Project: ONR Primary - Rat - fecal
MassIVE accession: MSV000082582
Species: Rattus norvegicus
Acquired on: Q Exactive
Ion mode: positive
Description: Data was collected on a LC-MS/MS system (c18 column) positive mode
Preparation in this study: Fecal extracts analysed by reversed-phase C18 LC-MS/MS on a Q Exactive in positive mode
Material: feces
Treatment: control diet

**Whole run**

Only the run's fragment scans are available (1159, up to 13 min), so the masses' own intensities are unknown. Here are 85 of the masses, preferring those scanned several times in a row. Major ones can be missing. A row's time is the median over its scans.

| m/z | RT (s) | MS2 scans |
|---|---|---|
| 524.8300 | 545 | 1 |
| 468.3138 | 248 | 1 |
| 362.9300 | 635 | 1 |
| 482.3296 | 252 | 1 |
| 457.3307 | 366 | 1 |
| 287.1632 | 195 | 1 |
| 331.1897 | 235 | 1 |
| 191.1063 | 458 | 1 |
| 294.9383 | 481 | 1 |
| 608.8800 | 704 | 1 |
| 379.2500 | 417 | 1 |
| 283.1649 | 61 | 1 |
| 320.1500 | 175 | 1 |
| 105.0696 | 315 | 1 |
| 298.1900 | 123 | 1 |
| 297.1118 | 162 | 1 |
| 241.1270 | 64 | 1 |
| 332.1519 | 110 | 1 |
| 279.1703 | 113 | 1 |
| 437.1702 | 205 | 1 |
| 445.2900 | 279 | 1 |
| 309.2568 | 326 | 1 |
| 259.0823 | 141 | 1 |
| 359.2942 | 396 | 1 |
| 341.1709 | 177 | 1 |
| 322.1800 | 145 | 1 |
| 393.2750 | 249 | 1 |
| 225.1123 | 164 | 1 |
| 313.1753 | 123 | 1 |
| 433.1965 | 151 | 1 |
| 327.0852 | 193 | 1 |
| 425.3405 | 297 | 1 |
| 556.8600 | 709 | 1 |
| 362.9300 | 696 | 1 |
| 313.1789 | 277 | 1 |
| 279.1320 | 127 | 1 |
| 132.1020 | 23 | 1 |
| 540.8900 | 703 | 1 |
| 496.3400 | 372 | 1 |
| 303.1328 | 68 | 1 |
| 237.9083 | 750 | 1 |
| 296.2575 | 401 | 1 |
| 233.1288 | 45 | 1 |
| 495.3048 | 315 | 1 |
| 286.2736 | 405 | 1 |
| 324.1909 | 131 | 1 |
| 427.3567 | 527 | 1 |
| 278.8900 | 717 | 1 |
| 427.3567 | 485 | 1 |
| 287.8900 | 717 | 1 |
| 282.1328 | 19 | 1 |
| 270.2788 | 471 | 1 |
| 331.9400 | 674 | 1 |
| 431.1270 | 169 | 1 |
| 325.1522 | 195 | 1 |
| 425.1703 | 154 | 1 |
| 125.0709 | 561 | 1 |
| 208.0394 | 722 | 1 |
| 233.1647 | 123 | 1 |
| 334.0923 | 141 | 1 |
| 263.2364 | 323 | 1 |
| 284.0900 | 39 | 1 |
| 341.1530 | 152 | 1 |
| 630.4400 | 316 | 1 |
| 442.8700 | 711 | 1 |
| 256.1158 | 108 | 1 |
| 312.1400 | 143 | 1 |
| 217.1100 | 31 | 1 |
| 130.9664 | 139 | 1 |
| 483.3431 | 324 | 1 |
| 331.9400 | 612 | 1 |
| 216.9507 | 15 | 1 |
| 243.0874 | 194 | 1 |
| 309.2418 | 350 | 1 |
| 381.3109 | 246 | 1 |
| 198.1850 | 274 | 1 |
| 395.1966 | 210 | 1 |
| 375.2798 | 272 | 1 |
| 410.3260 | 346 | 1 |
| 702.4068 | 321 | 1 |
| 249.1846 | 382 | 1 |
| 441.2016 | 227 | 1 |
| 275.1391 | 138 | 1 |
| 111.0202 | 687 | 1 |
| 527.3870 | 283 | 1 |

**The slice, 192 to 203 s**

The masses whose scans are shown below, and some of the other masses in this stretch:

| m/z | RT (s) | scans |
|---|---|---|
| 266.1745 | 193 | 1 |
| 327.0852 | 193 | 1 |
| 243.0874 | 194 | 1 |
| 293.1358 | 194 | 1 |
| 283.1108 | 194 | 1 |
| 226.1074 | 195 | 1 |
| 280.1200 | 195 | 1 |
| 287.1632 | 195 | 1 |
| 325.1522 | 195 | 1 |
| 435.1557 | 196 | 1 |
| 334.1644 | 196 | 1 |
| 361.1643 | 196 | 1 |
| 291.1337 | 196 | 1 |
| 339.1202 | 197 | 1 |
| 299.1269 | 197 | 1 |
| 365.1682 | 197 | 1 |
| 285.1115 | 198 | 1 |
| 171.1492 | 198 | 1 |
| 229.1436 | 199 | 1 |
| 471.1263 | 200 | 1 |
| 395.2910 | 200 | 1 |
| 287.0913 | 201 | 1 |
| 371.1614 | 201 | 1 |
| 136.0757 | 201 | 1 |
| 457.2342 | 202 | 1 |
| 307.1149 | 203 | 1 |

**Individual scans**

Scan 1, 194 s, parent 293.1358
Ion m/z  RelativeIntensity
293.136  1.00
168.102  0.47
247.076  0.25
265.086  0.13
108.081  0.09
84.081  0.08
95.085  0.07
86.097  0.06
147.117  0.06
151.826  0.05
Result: By mass alone: 147.117 C11H15+, 108.081 C7H10N+, 95.085 C7H11+, 86.097 C5H12N+, 84.081 C5H10N+. Often a marker: 84.081 (lysine or pipecolate immonium); isomers are possible.

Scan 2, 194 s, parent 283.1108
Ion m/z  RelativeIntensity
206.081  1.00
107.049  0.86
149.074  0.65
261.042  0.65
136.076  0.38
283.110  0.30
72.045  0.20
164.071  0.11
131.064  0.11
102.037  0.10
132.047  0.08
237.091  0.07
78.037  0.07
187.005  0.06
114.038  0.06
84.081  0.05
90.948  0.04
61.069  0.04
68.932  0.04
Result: Ion C13H19N2O3S+, likely [M+H]+ of C13H18N2O3S; structure open. Likely class: Carboxylic acids and derivatives.
Peaks:
- 72.045: C3H6NO+
- 78.037: C2H8NS+
- 84.081: C5H10N+
- 102.037: C4H8NS+
- 107.049: C7H7O+
- 114.038: C5H8NS+
- 131.064: C5H11N2S+
- 132.047: C5H10NOS+
- 136.076: C8H10NO+
- 149.074: C5H13N2OS+
- 164.071: C9H10NO2+
- 206.081: C11H12NO3+ (C2H7NS lost)
- 283.110: C13H19N2O3S+ precursor
Possible structures for C13H18N2O3S [M+H]+ (probability):
- O=C(CCNC(=O)Cc1ccc(O)cc1)NCCS (in silico) (19%)
- other (81%)

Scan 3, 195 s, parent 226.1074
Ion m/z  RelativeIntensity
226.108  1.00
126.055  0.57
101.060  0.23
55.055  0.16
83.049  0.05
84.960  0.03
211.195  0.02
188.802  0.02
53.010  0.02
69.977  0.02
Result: Best ion formula, uncertain: C11H16NO4+.
Peaks:
- 55.055: C4H7+
- 83.049: C5H7O+
- 101.060: C5H9O2+
- 126.055: C6H8NO2+
- 226.108: C11H16NO4+ precursor
Possible structures for C11H15NO4 [M+H]+ (probability):
- 5-(3-hydroxy-2-methyl-4-oxo-1-pyridinyl)pentanoic acid, Cc1c(O)c(=O)ccn1CCCCC(=O)O (35%)
- other (65%)

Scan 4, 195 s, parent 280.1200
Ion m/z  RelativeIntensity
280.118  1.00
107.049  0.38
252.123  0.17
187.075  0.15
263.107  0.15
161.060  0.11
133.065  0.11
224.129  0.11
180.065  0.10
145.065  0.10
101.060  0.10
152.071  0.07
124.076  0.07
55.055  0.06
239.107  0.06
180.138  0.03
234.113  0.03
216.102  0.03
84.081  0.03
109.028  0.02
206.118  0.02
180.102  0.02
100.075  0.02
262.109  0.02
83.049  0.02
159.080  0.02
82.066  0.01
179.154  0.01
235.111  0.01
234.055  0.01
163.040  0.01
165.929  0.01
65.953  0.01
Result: Best ion formula, uncertain: C14H18NO5+.
Peaks:
- 55.055: C4H7+
- 83.049: C5H7O+
- 84.081: C5H10N+
- 100.075: C5H10NO+
- 101.060: C5H9O2+
- 107.049: C7H7O+
- 109.028: C6H5O2+
- 124.076: C7H10NO+
- 133.065: C9H9O+
- 145.065: C10H9O+
- 152.071: C8H10NO2+
- 161.060: C10H9O2+
- 180.065: C9H10NO3+
- 180.102: C10H14NO2+
- 180.138: C11H18NO+ (C3O4 lost)
- 187.075: C12H11O2+ (C2H7NO3 lost)
- 206.118: C12H16NO2+ (C2H2O3 lost)
- 216.102: C13H14NO2+ (CH2O2 + H2O lost)
- 224.129: C12H18NO3+ (C2O2 lost)
- 234.113: C13H16NO3+ (CH2O2 lost)
- 252.123: C13H18NO4+ (CO lost)
- 262.109: C14H16NO4+ (H2O lost)
- 280.118: C14H18NO5+ precursor

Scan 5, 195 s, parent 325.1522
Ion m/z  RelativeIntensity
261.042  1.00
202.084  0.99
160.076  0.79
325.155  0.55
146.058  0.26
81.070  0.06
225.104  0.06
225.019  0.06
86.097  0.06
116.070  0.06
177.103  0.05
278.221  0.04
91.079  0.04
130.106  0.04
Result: By mass alone: 116.070 C5H10NO2+, 86.097 C5H12N+, 81.070 C6H9+.

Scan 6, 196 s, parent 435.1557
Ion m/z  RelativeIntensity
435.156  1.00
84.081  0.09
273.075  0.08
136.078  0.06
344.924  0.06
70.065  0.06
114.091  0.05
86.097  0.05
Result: Ion C19H28N2NaO6S+, likely [M+Na]+ of C19H28N2O6S; structure open. This scan alone may not settle the call.
Peaks:
- 70.065: C4H8N+
- 84.081: C5H10N+
- 86.097: C5H12N+
- 114.091: C6H12NO+
- 273.075: C13H14NaO5+
- 435.156: C19H28N2NaO6S+ precursor
Possible structures for C19H28N2O6S [M+Na]+ (probability):
- CC(C)(CO)C(O)C(=O)NCCC(=O)NCCSC(=O)C(O)c1ccccc1 (in silico) (13%)
- CC(C)(CO)C(O)C(=O)NCCC(=O)NCCSC(=O)Cc1ccc(O)cc1 (in silico) (4%)
- other (83%)

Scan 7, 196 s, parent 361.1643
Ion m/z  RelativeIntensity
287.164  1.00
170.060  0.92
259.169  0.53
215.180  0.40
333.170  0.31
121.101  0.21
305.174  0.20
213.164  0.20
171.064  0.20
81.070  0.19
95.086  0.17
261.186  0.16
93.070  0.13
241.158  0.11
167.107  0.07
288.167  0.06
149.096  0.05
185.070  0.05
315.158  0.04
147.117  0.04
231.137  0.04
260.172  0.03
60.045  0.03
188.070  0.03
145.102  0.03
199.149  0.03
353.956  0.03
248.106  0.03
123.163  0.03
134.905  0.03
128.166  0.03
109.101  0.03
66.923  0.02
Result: Ion C20H25O6+, likely [M+H]+ of C20H24O6; structure open. This scan alone may not settle the call.
Peaks:
- 81.070: C6H9+
- 93.070: C7H9+
- 95.086: C7H11+
- 121.101: C9H13+
- 147.117: C11H15+
- 149.096: C10H13O+
- 167.107: C10H15O2+
- 213.164: C16H21+
- 215.180: C16H23+
- 231.137: C15H19O2+
- 241.158: C17H21O+
- 259.169: C17H23O2+
- 261.186: C17H25O2+ (C3O4 lost)
- 287.164: C18H23O3+ (C2H2O3 lost)
- 305.174: C18H25O4+ (C2O2 lost)
- 315.158: C19H23O4+ (CH2O2 lost)
- 333.170: C19H25O5+ (CO lost)

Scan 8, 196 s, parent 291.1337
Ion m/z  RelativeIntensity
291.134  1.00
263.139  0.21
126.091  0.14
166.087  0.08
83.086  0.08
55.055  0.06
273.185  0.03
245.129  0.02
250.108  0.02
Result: Composition C15H19N2O4+; not identified further.
Peaks:
- 55.055: C4H7+
- 83.086: C6H11+
- 126.091: C7H12NO+
- 166.087: C9H12NO2+
- 245.129: C14H17N2O2+ (CH2O2 lost)
- 250.108: C13H16NO4+ (C2H3N lost)
- 263.139: C14H19N2O3+ (CO lost)
- 291.134: C15H19N2O4+ precursor

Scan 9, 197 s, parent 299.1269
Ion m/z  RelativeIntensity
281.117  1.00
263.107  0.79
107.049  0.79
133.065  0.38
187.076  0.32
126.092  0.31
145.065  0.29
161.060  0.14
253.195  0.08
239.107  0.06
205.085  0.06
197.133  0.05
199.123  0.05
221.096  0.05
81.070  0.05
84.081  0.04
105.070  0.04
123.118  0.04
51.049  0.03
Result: [M+H]+ of C18H18O4; probably Enterolactone, O=C1OCC(Cc2cccc(O)c2)C1Cc1cccc(O)c1 or a near isomer.
Peaks:
- 81.070: C6H9+
- 105.070: C8H9+
- 107.049: C7H7O+
- 133.065: C9H9O+
- 145.065: C10H9O+
- 161.060: C10H9O2+
- 187.076: C12H11O2+
- 197.133: C15H17+
- 205.085: C12H13O3+ (C6H6O lost)
- 221.096: C16H13O+ (C2H6O3 lost)
- 239.107: C16H15O2+ (C2H4O2 lost)
- 263.107: C18H15O2+ (2 H2O lost)
- 281.117: C18H17O3+ (H2O lost)
Possible structures for C18H18O4 [M+H]+ (probability):
- Enterolactone, O=C1OCC(Cc2cccc(O)c2)C1Cc1cccc(O)c1 (43%)
- other (57%)

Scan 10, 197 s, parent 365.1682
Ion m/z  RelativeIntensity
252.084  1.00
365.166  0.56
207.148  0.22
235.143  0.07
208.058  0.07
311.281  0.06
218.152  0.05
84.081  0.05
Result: By mass alone: 84.081 C5H10N+. Tentative formulas, best first: C16H26N2NaO6+, score 0.09.

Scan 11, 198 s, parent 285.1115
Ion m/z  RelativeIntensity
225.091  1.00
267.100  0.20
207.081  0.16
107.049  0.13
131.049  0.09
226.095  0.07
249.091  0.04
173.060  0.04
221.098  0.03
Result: Ion C17H17O4+, likely [M+H]+ of C17H16O4; structure open.
Peaks:
- 107.049: C7H7O+
- 131.049: C9H7O+
- 207.081: C15H11O+ (C2H6O3 lost)
- 225.091: C15H13O2+ (C2H4O2 lost)
- 249.091: C17H13O2+ (2 H2O lost)

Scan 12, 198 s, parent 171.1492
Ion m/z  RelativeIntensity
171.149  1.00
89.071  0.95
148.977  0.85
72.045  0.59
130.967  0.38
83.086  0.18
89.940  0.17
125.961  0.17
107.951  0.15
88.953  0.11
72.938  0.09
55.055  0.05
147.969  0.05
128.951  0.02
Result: Tentatively 3-Cyclohexyl-1,1-dimethylurea, CN(C)C(=O)NC1CCCCC1 (C9H18N2O, [M+H]+).

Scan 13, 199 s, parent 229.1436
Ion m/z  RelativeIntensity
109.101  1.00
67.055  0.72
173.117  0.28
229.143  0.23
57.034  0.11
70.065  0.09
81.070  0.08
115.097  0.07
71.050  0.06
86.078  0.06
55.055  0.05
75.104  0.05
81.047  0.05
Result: Ion C12H21O4+, likely [M+H]+ of C12H20O4; structure open.
Peaks:
- 55.055: C4H7+
- 57.034: C3H5O+
- 67.055: C5H7+
- 71.050: C4H7O+
- 81.070: C6H9+
- 109.101: C8H13+
- 173.117: C9H17O3+ (C3H4O lost)
- 229.143: C12H21O4+ precursor

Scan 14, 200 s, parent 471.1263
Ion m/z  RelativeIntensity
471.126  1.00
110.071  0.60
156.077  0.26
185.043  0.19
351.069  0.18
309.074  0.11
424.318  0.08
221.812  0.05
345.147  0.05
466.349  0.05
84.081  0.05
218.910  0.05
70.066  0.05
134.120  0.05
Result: Ion C22H24NaO10+, likely [M+Na]+ of C22H24O10; structure open. This scan alone may not settle the call.
Peaks:
- 185.043: C6H10NaO5+
- 309.074: C16H14NaO5+
- 351.069: C14H16NaO9+
- 471.126: C22H24NaO10+ precursor
Possible structures for C22H24O10 [M+Na]+ (probability):
- Sakuranin, COc1cc2c(c(OC3OC(CO)C(O)C(O)C3O)c1)C(=O)CC(c1ccc(O)cc1)O2 (33%)
- COc1cc(OC2OC(CO)C(O)C(O)C2O)c2c(O)c3c(cc2c1)CC(C)=COC3=O (7%)
- other (60%)

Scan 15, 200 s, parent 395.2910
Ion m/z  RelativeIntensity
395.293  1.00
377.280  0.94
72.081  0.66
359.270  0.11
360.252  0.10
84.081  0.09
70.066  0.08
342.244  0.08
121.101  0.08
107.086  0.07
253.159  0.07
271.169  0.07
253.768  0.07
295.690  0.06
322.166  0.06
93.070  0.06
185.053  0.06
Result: Ion C22H39N2O4+, likely [M+H]+ of C22H38N2O4; structure open.
Peaks:
- 70.066: C4H8N+
- 72.081: C4H10N+
- 84.081: C5H10N+
- 93.070: C7H9+
- 107.086: C8H11+
- 121.101: C9H13+
- 342.244: C22H32NO2+ (2 H2O + NH3 lost)
- 359.270: C22H35N2O2+ (2 H2O lost)
- 377.280: C22H37N2O3+ (H2O lost)
- 395.293: C22H39N2O4+ precursor

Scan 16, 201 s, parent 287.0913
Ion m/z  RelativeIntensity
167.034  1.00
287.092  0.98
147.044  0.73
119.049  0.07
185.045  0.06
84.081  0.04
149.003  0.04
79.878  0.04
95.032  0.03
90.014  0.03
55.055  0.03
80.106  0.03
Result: Likely Sakuranetin, COc1cc(O)c2c(c1)OC(c1ccc(O)cc1)CC2=O (C16H14O5, [M+H]+). Likely class: Flavonoids.
Peaks:
- 119.049: C8H7O+
- 147.044: C9H7O2+
- 167.034: C8H7O4+
- 185.045: C8H9O5+
- 287.092: C16H15O5+ precursor
Possible structures for C16H14O5 [M+H]+ (probability):
- Sakuranetin, COc1cc(O)c2c(c1)OC(c1ccc(O)cc1)CC2=O (73%)
- other (27%)

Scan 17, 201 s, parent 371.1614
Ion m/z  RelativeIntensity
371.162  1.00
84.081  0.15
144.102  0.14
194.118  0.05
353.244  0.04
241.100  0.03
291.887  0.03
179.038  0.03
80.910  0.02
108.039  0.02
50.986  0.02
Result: By mass alone: 144.102 C7H14NO2+, 84.081 C5H10N+. Often a marker: 84.081 (lysine or pipecolate immonium); isomers are possible.

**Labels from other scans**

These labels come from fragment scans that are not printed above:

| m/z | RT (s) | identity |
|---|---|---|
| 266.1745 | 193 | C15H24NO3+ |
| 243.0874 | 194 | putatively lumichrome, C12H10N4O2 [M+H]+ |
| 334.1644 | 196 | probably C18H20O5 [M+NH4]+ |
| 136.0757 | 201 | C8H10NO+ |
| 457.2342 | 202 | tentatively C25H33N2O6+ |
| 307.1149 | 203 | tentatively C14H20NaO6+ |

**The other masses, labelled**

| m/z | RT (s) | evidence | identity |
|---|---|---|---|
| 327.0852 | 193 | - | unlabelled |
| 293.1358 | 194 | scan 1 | unlabelled |
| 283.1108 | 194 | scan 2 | probably C13H18N2O3S [M+H]+ |
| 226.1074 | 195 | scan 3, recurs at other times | tentatively C11H16NO4+ (perhaps background, or a peak's tail) |
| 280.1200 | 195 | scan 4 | tentatively C14H18NO5+ |
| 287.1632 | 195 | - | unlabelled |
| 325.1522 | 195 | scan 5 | unlabelled |
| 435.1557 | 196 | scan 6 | probably C19H28N2O6S [M+Na]+ |
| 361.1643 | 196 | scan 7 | probably C20H24O6 [M+H]+ |
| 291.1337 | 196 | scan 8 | C15H19N2O4+ |
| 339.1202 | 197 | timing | probably [M+Na]+ of the molecule that gives 334.1644 (C18H20O5) |
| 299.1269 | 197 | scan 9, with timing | likely Enterolactone or an isomer, C18H18O4 [M+H]+, though it may just be [M+H-H2O]+ of the molecule that gives 334.1644 (C18H20O5) |
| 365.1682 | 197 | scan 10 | unlabelled |
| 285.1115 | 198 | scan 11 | probably C17H16O4 [M+H]+ |
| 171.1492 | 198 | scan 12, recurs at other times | tentatively 3-Cyclohexyl-1,1-dimethylurea, C9H18N2O [M+H]+ (perhaps background, or a peak's tail) |
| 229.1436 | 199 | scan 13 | probably C12H20O4 [M+H]+ |
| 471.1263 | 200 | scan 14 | probably C22H24O10 [M+Na]+ |
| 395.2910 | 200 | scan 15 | probably C22H38N2O4 [M+H]+ |
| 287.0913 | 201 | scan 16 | likely Sakuranetin, C16H14O5 [M+H]+ |
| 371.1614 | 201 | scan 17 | unlabelled |

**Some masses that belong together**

- At 196 s, 2 masses probably come from one molecule, C18H20O5: 334.1644 [M+NH4]+ and 339.1202 [M+Na]+.